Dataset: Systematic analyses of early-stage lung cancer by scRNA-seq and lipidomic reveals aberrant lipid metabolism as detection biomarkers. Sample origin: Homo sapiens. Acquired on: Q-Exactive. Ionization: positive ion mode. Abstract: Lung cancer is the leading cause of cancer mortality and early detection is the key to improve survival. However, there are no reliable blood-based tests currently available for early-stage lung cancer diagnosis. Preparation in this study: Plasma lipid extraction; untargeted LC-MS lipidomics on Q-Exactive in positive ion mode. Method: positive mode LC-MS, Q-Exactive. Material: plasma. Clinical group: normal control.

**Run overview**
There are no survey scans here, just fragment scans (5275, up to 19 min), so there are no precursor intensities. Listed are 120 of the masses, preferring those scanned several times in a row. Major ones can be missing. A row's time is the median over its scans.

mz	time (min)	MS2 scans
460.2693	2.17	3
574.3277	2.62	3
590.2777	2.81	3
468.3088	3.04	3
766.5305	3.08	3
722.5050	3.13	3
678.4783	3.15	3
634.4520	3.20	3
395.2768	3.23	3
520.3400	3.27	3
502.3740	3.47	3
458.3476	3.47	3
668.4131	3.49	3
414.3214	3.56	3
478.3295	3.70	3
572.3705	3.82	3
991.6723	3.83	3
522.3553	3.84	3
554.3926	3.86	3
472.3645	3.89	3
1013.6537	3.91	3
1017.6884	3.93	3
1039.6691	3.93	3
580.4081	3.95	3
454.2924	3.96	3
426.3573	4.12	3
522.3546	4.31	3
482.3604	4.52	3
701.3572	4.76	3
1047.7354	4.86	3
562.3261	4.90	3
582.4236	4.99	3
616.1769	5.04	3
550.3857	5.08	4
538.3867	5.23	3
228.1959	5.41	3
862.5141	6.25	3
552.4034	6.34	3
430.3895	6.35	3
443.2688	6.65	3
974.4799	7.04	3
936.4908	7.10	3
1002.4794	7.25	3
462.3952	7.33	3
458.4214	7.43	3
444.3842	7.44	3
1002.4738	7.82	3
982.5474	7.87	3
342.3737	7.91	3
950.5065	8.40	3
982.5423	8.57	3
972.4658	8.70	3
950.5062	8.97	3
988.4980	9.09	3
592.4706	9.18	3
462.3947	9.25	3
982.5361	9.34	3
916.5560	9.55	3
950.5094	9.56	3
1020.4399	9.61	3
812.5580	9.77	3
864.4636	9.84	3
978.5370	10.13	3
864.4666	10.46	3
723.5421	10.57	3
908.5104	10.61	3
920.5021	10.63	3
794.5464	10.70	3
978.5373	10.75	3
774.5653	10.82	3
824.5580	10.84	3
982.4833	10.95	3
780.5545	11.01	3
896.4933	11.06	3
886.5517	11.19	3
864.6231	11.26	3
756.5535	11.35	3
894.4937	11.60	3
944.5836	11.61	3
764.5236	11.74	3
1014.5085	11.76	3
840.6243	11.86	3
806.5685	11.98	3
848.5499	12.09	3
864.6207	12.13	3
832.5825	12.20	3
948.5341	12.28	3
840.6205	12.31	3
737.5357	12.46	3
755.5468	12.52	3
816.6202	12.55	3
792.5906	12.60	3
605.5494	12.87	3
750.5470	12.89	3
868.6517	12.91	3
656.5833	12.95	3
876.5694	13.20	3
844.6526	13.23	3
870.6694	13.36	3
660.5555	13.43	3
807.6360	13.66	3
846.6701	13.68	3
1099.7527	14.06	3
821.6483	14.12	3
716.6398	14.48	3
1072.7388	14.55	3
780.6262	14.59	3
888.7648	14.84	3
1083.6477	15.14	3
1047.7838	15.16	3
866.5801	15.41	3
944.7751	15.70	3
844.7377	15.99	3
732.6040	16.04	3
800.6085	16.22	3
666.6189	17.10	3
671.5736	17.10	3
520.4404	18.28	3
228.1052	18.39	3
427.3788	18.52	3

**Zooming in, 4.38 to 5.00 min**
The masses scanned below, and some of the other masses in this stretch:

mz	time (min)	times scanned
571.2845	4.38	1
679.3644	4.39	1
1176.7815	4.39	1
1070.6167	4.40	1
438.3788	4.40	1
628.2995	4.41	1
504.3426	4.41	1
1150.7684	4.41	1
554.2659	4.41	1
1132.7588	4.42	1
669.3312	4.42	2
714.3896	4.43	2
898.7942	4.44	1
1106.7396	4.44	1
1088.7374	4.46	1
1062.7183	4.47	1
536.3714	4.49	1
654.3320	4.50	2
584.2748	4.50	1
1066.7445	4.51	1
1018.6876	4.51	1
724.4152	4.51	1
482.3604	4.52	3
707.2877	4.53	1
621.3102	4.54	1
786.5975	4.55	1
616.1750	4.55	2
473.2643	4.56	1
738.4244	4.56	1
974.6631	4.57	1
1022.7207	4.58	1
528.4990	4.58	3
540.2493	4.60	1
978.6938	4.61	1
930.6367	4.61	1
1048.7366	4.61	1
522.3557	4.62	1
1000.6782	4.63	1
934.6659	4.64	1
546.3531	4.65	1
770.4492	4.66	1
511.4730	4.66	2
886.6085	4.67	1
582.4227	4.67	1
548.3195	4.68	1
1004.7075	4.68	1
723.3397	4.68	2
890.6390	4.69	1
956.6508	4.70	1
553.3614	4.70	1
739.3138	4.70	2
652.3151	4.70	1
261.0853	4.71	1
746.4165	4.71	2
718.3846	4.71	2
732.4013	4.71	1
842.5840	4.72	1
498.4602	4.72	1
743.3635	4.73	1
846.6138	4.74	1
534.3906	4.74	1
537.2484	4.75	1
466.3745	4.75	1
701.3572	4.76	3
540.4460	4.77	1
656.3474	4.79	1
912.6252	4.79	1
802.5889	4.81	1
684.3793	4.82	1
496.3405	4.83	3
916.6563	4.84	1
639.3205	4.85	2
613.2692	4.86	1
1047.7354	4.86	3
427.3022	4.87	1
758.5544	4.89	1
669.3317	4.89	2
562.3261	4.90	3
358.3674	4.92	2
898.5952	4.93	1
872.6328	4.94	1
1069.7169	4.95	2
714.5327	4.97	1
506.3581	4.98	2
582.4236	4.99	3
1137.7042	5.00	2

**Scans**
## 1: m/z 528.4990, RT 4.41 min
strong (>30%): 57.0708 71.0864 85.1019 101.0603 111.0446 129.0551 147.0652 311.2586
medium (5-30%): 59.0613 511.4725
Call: C32H66NO4+; most likely C32H62O4 as [M+NH4]+. No structure assigned. (p = 0.99). Likely class: Fatty Acyls.
Ranked candidates for C32H62O4 [M+NH4]+: 0.23 bis(11-methyldodecyl) hexanedioate, CC(C)CCCCCCCCCCOC(=O)CCCCC(=O)OCCCCCCCCCCC(C)C; 0.06 ditridecyl hexanedioate, CCCCCCCCCCCCCOC(=O)CCCCC(=O)OCCCCCCCCCCCCC; 0.05 bis(3-butylnonyl) hexanedioate, CCCCCCC(CCCC)CCOC(=O)CCCCC(=O)OCCC(CCCC)CCCCCC; 0.66 none of these
Peak formulas, by exact mass: 511.4725: C32H63O4+; 147.0652: C6H11O4+; 129.0551: C6H9O3+; 111.0446: C6H7O2+; 101.0603: C5H9O2+; 85.1019: C6H13+; 71.0864: C5H11+; 57.0708: C4H9+

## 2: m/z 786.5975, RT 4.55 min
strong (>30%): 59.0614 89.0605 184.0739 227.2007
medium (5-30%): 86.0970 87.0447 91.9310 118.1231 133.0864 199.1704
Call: Ion formula probably C44H85NO8P+. (p = 0.85). Likely class: Glycerophospholipids. This scan alone may not settle the call.
Peak formulas, by exact mass: 227.2007: C14H27O2+; 199.1704: C12H23O2+; 184.0739: C5H15NO4P+; 118.1231: C6H16NO+; 87.0447: C4H7O2+; 86.0970: C5H12N+

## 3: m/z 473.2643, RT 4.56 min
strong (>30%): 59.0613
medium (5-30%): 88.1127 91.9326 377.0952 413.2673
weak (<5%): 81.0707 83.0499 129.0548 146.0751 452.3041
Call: Low-mass fragments fit 88.1127 C5H14N+, 59.0613 C2H7N2+. Tentative formulas, best first: C26H37N2O6+ 0.18. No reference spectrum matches.

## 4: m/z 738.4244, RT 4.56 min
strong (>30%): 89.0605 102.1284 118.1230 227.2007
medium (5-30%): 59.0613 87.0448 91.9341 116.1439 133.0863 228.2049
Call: Low-mass fragments fit 118.1230 C6H16NO+, 116.1439 C7H18N+, 102.1284 C6H16N+, 89.0605 C4H9O2+, 87.0448 C4H7O2+, 59.0613 C2H7N2+. Possible markers: 89.0605 (polyethylene glycol unit). Formula: undetermined. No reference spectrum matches.

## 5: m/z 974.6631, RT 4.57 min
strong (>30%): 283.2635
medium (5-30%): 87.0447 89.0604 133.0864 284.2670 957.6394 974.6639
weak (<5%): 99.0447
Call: Low-mass fragments fit 89.0604 C4H9O2+, 87.0447 C4H7O2+. Formula: undetermined. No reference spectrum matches.

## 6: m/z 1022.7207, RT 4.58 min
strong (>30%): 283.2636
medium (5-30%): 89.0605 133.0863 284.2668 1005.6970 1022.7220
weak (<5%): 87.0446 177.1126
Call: C50H104NO19+; most likely C50H100O19 as [M+NH4]+. No structure assigned. (p = 0.90).
Ranked candidates for C50H100O19 [M+NH4]+: 0.18 CCCCCCCCCCCCCCCC(=O)OCCOCCOCCOCCOCCOCCOCCOCCOCCOCCOCCOCCOCCOCCOCCOCCOCCO (in silico); 0.82 none of these
Peak formulas, by exact mass: 1022.7220: C50H104NO19+ precursor; 1005.6970: C50H101O19+; 283.2636: C18H35O2+; 133.0863: C6H13O3+; 89.0605: C4H9O2+; 87.0446: C4H7O2+

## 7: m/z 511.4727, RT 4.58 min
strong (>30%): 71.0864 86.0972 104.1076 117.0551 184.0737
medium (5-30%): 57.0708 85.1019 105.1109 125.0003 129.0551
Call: Low-mass fragments fit 117.0551 C5H9O3+, 104.1076 C5H14NO+, 86.0972 C5H12N+, 85.1019 C6H13+, 71.0864 C5H11+, 57.0708 C4H9+. Possible markers: 104.1076 (choline). Formula: undetermined. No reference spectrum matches.

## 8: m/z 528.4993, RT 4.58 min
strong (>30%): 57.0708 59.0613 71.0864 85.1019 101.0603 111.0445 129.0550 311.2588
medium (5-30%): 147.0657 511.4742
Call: Ion formula C32H66NO4+; adduct and structure open. (p = 0.95). Likely class: Fatty Acyls.
Peak formulas, by exact mass: 511.4742: C32H63O4+; 147.0657: C6H11O4+; 129.0550: C6H9O3+; 111.0445: C6H7O2+; 101.0603: C5H9O2+; 85.1019: C6H13+; 71.0864: C5H11+; 57.0708: C4H9+

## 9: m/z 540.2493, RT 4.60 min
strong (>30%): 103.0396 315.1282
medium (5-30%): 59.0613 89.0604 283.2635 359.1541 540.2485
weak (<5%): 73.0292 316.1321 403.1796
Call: Ion formula probably C25H44Cl2NO7+. (p = 0.64).
Peak formulas, by exact mass: 540.2485: C25H44Cl2NO7+ precursor; 359.1541: C19H29Cl2O2+; 315.1282: C17H25Cl2O+; 283.2635: C18H35O2+; 103.0396: C4H7O3+

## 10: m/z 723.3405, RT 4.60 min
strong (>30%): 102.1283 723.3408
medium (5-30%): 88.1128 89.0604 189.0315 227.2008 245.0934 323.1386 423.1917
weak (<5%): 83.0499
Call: C35H58NaO10P2+; most likely C35H58O10P2 as [M+Na]+. No structure assigned. Another ion of the same compound would help confirm this. (p = 0.70).
Peak formulas, by exact mass: 723.3408: C35H58NaO10P2+ precursor; 227.2008: C14H27O2+; 83.0499: C5H7O+

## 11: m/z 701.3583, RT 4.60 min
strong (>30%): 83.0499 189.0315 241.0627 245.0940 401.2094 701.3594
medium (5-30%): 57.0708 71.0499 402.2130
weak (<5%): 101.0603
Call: Elutes with scan 10, and the two masses fit one molecule, C35H58O10P2, as [M+Na]+ there and [M+H]+ here. So this ion is probably C35H59O10P2+.
Peak formulas, by exact mass: 701.3594: C35H59O10P2+ precursor; 401.2094: C20H34O6P+; 245.0940: C11H18O4P+; 241.0627: C11H14O4P+; 189.0315: C7H10O4P+; 101.0603: C5H9O2+; 83.0499: C5H7O+; 71.0499: C4H7O+; 57.0708: C4H9+

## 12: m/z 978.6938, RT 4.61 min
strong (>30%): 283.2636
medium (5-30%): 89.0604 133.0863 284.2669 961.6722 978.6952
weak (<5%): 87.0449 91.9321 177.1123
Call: C48H100NO18+; most likely C48H96O18 as [M+NH4]+. No structure assigned. (p = 0.91).
Ranked candidates for C48H96O18 [M+NH4]+: 0.22 CCCCCCCCCCCCCCCC(=O)OCCOCCOCCOCCOCCOCCOCCOCCOCCOCCOCCOCCOCCOCCOCCOCCO (in silico); 0.78 none of these
Peak formulas, by exact mass: 978.6952: C48H100NO18+ precursor; 961.6722: C48H97O18+; 283.2636: C18H35O2+; 133.0863: C6H13O3+; 89.0604: C4H9O2+

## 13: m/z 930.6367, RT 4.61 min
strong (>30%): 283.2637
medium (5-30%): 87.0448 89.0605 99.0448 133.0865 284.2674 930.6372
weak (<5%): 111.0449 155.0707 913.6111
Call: Ion formula probably C46H92NO17+. (p = 0.50).
Ranked candidates for C46H88O17 [M+NH4]+: 0.18 CCCCCCCCCCCCCCCC(=O)OCCOCCOCCOCCOCCOCCOCCOCCOCCOCCOCCOCCOC(=O)CCCCC(=O)O; 0.82 none of these
Peak formulas, by exact mass: 930.6372: C46H92NO17+ precursor; 913.6111: C46H89O17+; 283.2637: C18H35O2+; 133.0865: C6H13O3+; 99.0448: C5H7O2+; 89.0605: C4H9O2+; 87.0448: C4H7O2+

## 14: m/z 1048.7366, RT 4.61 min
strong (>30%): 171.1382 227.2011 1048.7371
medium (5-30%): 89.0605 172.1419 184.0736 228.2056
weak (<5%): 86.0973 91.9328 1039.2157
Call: C52H106NO19+; most likely C52H102O19 as [M+NH4]+. No structure assigned. (p = 0.75).
Ranked candidates for C52H102O19 [M+NH4]+: 0.19 CCCCCCCCCCCC(=O)OCCOCCOCCOCCOCCOCCOCCOCCOCCOCCOCCOCCOCCOCCOCCOCCOC(=O)CCCCCCC (in silico); 0.81 none of these
Peak formulas, by exact mass: 1048.7371: C52H106NO19+ precursor; 227.2011: C14H27O2+; 171.1382: C10H19O2+; 89.0605: C4H9O2+

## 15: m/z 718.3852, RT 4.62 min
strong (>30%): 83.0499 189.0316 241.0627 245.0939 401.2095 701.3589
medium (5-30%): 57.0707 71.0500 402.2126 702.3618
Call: Appears at about the same time as scan 10, and together they fit one molecule, C35H58O10P2, as [M+Na]+ there and [M+NH4]+ here. The ion is then C35H62NO10P2+.
Ranked candidates for C35H58O10P2 [M+NH4]+: 0.13 COP(=O)(OCC(CO)(CO)COP(=O)(OC)Oc1ccc(C(C)(C)C)cc1C(C)(C)C)Oc1ccc(C(C)(C)C)cc1C(C)(C)C (in silico); 0.87 none of these
Peak formulas, by exact mass: 701.3589: C35H59O10P2+; 401.2095: C20H34O6P+; 245.0939: C11H18O4P+; 241.0627: C11H14O4P+; 189.0316: C7H10O4P+; 83.0499: C5H7O+; 71.0500: C4H7O+; 57.0707: C4H9+

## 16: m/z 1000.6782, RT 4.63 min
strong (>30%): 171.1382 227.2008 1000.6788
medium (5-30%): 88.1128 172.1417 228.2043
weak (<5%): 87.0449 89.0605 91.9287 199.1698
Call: Ion formula probably C48H99NNaO18+. Another ion of the same compound would help confirm this. (p = 0.89).
Peak formulas, by exact mass: 1000.6788: C48H99NNaO18+ precursor; 227.2008: C14H27O2+; 199.1698: C12H23O2+; 171.1382: C10H19O2+; 89.0605: C4H9O2+; 88.1128: C5H14N+

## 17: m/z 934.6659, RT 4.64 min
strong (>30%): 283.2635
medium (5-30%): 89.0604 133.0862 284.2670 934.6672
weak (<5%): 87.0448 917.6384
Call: Likely CCCCCCCCCCCCCCCC(=O)OCCOCCOCCOCCOCCOCCOCCOCCOCCOCCOCCOCCOCCOCCOCCO or a close isomer (C46H92O17, [M+NH4]+). (p = 0.71). Likely class: Fatty Acyls.
Peak formulas, by exact mass: 934.6672: C46H96NO17+ precursor; 283.2635: C18H35O2+; 133.0862: C6H13O3+; 89.0604: C4H9O2+; 87.0448: C4H7O2+

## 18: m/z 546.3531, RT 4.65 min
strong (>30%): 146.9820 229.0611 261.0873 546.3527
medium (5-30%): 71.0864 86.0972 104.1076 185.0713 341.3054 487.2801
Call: Probably LPC 18:0, C26H54NO7P, as [M+Na]+. (p = 0.73).
Peak formulas, by exact mass: 546.3527: C26H54NNaO7P+ precursor; 487.2801: C23H45NaO7P+; 341.3054: C21H41O3+; 261.0873: C9H19NaO5P+; 229.0611: C8H15NaO4P+; 146.9820: C2H5NaO4P+; 104.1076: C5H14NO+; 86.0972: C5H12N+; 71.0864: C5H11+

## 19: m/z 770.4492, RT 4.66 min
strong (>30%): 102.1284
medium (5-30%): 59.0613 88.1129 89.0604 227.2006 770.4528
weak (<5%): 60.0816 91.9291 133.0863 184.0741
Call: Low-mass fragments fit 102.1284 C6H16N+, 89.0604 C4H9O2+, 88.1129 C5H14N+, 59.0613 C2H7N2+. Possible markers: 89.0604 (polyethylene glycol unit). Formula: undetermined. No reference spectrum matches.

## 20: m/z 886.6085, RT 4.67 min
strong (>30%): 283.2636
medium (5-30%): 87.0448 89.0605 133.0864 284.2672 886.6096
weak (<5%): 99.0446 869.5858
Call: [2M+NH4]+ of C22H42O8; best candidate, uncertain: Bis[2-(2-butoxyethoxy)ethyl] hexandioate, CCCCOCCOCCOC(=O)CCCCC(=O)OCCOCCOCCCC. Another ion of the same compound would help confirm this. (p = 0.55).
Peak formulas, by exact mass: 886.6096: C44H88NO16+ precursor; 869.5858: C44H85O16+; 283.2636: C18H35O2+; 133.0864: C6H13O3+; 89.0605: C4H9O2+; 87.0448: C4H7O2+

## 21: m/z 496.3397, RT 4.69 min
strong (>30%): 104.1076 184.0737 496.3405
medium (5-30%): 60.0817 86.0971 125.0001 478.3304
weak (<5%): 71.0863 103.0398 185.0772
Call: Lipid: LPC 16:0 (C24H50NO7P, [M+H]+). Branching and the place of the chain on the backbone are not determined.
Peak formulas, by exact mass: 496.3405: C24H51NO7P+ precursor; 478.3304: C24H49NO6P+; 184.0737: C5H15NO4P+; 125.0001: C2H6O4P+; 104.1076: C5H14NO+; 86.0971: C5H12N+; 60.0817: C3H10N+

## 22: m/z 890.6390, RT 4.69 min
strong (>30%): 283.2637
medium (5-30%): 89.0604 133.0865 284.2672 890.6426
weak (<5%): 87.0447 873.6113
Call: Likely CCCCCCCCCCCCCCCC(=O)OCCOCCOCCOCCOCCOCCOCCOCCOCCOCCOCCOCCOCCOCCO or a close isomer (C44H88O16, [M+NH4]+). (p = 0.73).
Peak formulas, by exact mass: 890.6426: C44H92NO16+ precursor; 283.2637: C18H35O2+; 133.0865: C6H13O3+; 89.0604: C4H9O2+

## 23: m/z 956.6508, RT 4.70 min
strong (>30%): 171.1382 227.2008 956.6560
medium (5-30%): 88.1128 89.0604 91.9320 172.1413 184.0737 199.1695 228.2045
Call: Ion formula C46H95NNaO17+; adduct and structure open. Another ion of the same compound would help confirm this. (p = 0.94).
Peak formulas, by exact mass: 956.6560: C46H95NNaO17+ precursor; 227.2008: C14H27O2+; 199.1695: C12H23O2+; 171.1382: C10H19O2+; 89.0604: C4H9O2+; 88.1128: C5H14N+

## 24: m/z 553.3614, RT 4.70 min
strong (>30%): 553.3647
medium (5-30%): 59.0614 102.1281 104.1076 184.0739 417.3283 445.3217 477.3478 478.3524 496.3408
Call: Low-mass fragments fit 104.1076 C5H14NO+, 102.1281 C6H16N+, 59.0614 C2H7N2+. Possible markers: 104.1076 (choline). Formula: undetermined. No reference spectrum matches.

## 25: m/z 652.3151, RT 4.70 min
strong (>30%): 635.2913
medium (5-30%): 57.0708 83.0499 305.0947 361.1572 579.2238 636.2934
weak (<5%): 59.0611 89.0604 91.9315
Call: Precursor loses NH3 to 635.2913. Low-mass fragments fit 57.0708 C4H9+. Tentative formulas, best first: C42H42N3O4+ 0.31. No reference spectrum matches.

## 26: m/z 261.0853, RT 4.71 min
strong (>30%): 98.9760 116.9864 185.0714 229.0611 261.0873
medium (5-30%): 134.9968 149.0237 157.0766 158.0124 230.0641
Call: Likely calcium adduct ion: CaC7H20NO5Na+. (p = 0.60)

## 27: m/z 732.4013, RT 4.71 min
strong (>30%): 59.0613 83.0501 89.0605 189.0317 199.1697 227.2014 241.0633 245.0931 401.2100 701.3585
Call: Low-mass fragments fit 89.0605 C4H9O2+, 59.0613 C2H7N2+. Possible markers: 89.0605 (polyethylene glycol unit). Formula: undetermined. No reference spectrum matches.

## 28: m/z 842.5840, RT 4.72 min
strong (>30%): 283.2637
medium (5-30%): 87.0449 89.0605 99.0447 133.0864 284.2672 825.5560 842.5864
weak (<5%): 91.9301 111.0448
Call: Low-mass fragments fit 89.0605 C4H9O2+, 87.0449 C4H7O2+. Formula: undetermined. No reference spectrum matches.

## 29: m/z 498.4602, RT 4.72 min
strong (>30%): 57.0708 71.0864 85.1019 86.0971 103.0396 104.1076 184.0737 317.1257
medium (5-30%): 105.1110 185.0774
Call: Low-mass fragments fit 104.1076 C5H14NO+, 103.0396 C4H7O3+, 86.0971 C5H12N+, 85.1019 C6H13+, 71.0864 C5H11+, 57.0708 C4H9+. Possible markers: 104.1076 (choline). Formula: undetermined. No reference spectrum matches.

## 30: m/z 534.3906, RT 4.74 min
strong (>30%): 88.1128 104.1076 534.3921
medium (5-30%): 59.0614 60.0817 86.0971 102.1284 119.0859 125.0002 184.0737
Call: Ion formula C28H57NO6P+; adduct and structure open. (p = 0.99). Likely class: Glycerophospholipids.
Peak formulas, by exact mass: 534.3921: C28H57NO6P+ precursor; 184.0737: C5H15NO4P+; 125.0002: C2H6O4P+; 119.0859: C9H11+; 104.1076: C5H14NO+; 102.1284: C6H16N+; 88.1128: C5H14N+; 86.0971: C5H12N+; 60.0817: C3H10N+

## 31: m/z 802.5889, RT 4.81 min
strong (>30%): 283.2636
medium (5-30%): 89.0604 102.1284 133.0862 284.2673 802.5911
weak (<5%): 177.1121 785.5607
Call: Ion formula C40H84NO14+; adduct and structure open. (p = 0.98). Likely class: Fatty Acyls.
Peak formulas, by exact mass: 802.5911: C40H84NO14+ precursor; 283.2636: C18H35O2+; 133.0862: C6H13O3+; 89.0604: C4H9O2+

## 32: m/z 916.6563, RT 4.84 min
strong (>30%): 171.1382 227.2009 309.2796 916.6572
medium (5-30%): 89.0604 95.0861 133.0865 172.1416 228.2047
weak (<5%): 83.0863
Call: C46H94NO16+; most likely C46H90O16 as [M+NH4]+. No structure assigned. (p = 0.93).
Ranked candidates for C46H90O16 [M+NH4]+: 0.22 CCCCCCCCCCCC(=O)OCCOCCOCCOCCOCCOCCOCCOCCOCCOCCOCCOCCOCCOC(=O)CCCCCCC (in silico); 0.78 none of these
Peak formulas, by exact mass: 916.6572: C46H94NO16+ precursor; 309.2796: C20H37O2+; 227.2009: C14H27O2+; 171.1382: C10H19O2+; 133.0865: C6H13O3+; 95.0861: C7H11+; 89.0604: C4H9O2+; 83.0863: C6H11+

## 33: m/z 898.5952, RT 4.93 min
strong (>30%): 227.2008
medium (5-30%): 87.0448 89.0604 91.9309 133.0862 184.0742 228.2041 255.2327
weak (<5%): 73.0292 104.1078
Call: Ion formula probably C52H85NO9P+. This scan alone may not settle the call. (p = 0.82).
Peak formulas, by exact mass: 255.2327: C16H31O2+; 227.2008: C14H27O2+; 184.0742: C5H15NO4P+; 104.1078: C5H14NO+; 87.0448: C4H7O2+; 73.0292: C3H5O2+

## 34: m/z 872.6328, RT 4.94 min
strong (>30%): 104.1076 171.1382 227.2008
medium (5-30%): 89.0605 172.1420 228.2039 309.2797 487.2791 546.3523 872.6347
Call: Ion formula C44H90NO15+; adduct and structure open. (p = 0.96).
Peak formulas, by exact mass: 872.6347: C44H90NO15+ precursor; 546.3523: C24H52NO12+; 487.2791: C21H43O12+; 309.2797: C20H37O2+; 227.2008: C14H27O2+; 171.1382: C10H19O2+; 89.0605: C4H9O2+

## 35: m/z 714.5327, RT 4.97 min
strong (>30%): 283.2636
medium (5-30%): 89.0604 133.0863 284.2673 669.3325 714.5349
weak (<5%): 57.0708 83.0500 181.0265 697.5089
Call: Likely CCCCCCCCCCCCCCCC(=O)OCCOCCOCCOCCOCCOCCOCCOCCOCCOCCO or a close isomer (C36H72O12, [M+NH4]+). (p = 0.71). Likely class: Fatty Acyls.
Peak formulas, by exact mass: 714.5349: C36H76NO12+ precursor; 697.5089: C36H73O12+; 283.2636: C18H35O2+; 133.0863: C6H13O3+; 89.0604: C4H9O2+; 83.0500: C5H7O+

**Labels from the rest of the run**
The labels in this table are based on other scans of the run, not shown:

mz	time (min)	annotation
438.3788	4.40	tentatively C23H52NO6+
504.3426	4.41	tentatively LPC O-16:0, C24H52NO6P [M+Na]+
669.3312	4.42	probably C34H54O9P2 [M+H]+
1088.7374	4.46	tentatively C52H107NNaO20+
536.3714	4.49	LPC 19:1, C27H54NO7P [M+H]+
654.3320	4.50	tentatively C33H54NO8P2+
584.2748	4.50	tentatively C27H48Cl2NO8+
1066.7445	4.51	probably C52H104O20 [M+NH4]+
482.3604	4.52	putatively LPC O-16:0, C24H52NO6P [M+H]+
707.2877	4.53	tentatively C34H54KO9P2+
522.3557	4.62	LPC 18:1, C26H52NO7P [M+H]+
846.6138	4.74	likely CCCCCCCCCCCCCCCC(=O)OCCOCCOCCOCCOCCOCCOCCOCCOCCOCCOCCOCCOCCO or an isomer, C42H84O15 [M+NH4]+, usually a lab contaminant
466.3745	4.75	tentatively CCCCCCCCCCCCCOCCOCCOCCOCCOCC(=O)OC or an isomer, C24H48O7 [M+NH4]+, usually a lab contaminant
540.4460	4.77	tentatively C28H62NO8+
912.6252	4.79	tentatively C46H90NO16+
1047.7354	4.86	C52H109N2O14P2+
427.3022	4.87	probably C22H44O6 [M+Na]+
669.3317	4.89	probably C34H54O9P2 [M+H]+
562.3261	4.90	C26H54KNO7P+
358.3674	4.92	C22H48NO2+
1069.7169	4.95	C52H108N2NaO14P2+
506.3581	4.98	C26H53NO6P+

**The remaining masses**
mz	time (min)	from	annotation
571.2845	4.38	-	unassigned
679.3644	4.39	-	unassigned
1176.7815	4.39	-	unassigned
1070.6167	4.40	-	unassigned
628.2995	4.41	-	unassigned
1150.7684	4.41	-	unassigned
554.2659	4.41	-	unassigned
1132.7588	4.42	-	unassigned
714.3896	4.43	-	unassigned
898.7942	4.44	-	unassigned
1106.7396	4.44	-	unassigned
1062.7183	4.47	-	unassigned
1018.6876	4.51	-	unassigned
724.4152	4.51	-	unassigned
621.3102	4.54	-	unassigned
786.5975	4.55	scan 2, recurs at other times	tentatively C44H85NO8P+ (perhaps background, or a peak's tail)
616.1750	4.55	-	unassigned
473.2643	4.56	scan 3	unassigned
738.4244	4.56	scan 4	unassigned
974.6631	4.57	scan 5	unassigned
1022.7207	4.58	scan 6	probably C50H100O19 [M+NH4]+
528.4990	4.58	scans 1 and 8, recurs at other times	probably C32H62O4 [M+NH4]+ (perhaps background, or a peak's tail)
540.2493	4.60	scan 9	tentatively C25H44Cl2NO7+
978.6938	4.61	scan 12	probably C48H96O18 [M+NH4]+
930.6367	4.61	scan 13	tentatively C46H92NO17+
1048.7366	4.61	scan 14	probably C52H102O19 [M+NH4]+
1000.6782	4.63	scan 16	tentatively C48H99NNaO18+
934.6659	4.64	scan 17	likely CCCCCCCCCCCCCCCC(=O)OCCOCCOCCOCCOCCOCCOCCOCCOCCOCCOCCOCCOCCOCCOCCO or an isomer, C46H92O17 [M+NH4]+, usually a lab contaminant
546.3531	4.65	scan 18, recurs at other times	likely LPC 18:0, C26H54NO7P [M+Na]+ (perhaps background, or a peak's tail)
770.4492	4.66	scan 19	unassigned
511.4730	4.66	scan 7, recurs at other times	unassigned (perhaps background, or a peak's tail)
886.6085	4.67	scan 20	tentatively Bis[2-(2-butoxyethoxy)ethyl] hexandioate, C22H42O8 [2M+NH4]+, usually a lab contaminant
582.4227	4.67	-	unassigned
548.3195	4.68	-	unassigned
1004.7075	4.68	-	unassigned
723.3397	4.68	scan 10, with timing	probably [M+Na]+ of the molecule that gives 718.3846 (C35H58O10P2)
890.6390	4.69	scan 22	likely CCCCCCCCCCCCCCCC(=O)OCCOCCOCCOCCOCCOCCOCCOCCOCCOCCOCCOCCOCCOCCO or an isomer, C44H88O16 [M+NH4]+, usually a lab contaminant
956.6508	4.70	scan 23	probably C46H95NNaO17+
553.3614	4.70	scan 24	unassigned
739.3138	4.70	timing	probably [M+K]+ of the molecule that gives 718.3846 (C35H58O10P2)
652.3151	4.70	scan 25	unassigned
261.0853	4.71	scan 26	probably a calcium adduct ion
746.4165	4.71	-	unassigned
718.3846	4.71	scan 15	probably C35H58O10P2 [M+NH4]+
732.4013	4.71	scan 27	unassigned
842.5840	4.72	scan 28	unassigned
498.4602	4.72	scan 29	unassigned
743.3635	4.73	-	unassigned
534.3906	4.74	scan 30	C28H57NO6P+
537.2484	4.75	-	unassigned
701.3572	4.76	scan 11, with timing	probably [M+H]+ of the molecule that gives 718.3846 (C35H58O10P2)
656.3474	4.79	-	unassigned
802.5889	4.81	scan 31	C40H84NO14+
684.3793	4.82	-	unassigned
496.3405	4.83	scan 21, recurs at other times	LPC 16:0, C24H50NO7P [M+H]+ (perhaps background, or a peak's tail)
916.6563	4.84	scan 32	probably C46H90O16 [M+NH4]+
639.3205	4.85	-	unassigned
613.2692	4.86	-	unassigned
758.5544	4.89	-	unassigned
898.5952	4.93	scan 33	tentatively C52H85NO9P+
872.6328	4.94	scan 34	C44H90NO15+
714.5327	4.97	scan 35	likely CCCCCCCCCCCCCCCC(=O)OCCOCCOCCOCCOCCOCCOCCOCCOCCOCCO or an isomer, C36H72O12 [M+NH4]+, usually a lab contaminant
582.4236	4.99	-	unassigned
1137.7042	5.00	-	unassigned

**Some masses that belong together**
- At 4.71 min, 4 masses probably come from one molecule, C35H58O10P2: 718.3846 [M+NH4]+, 701.3572 [M+H]+, 723.3397 [M+Na]+ and 739.3138 [M+K]+.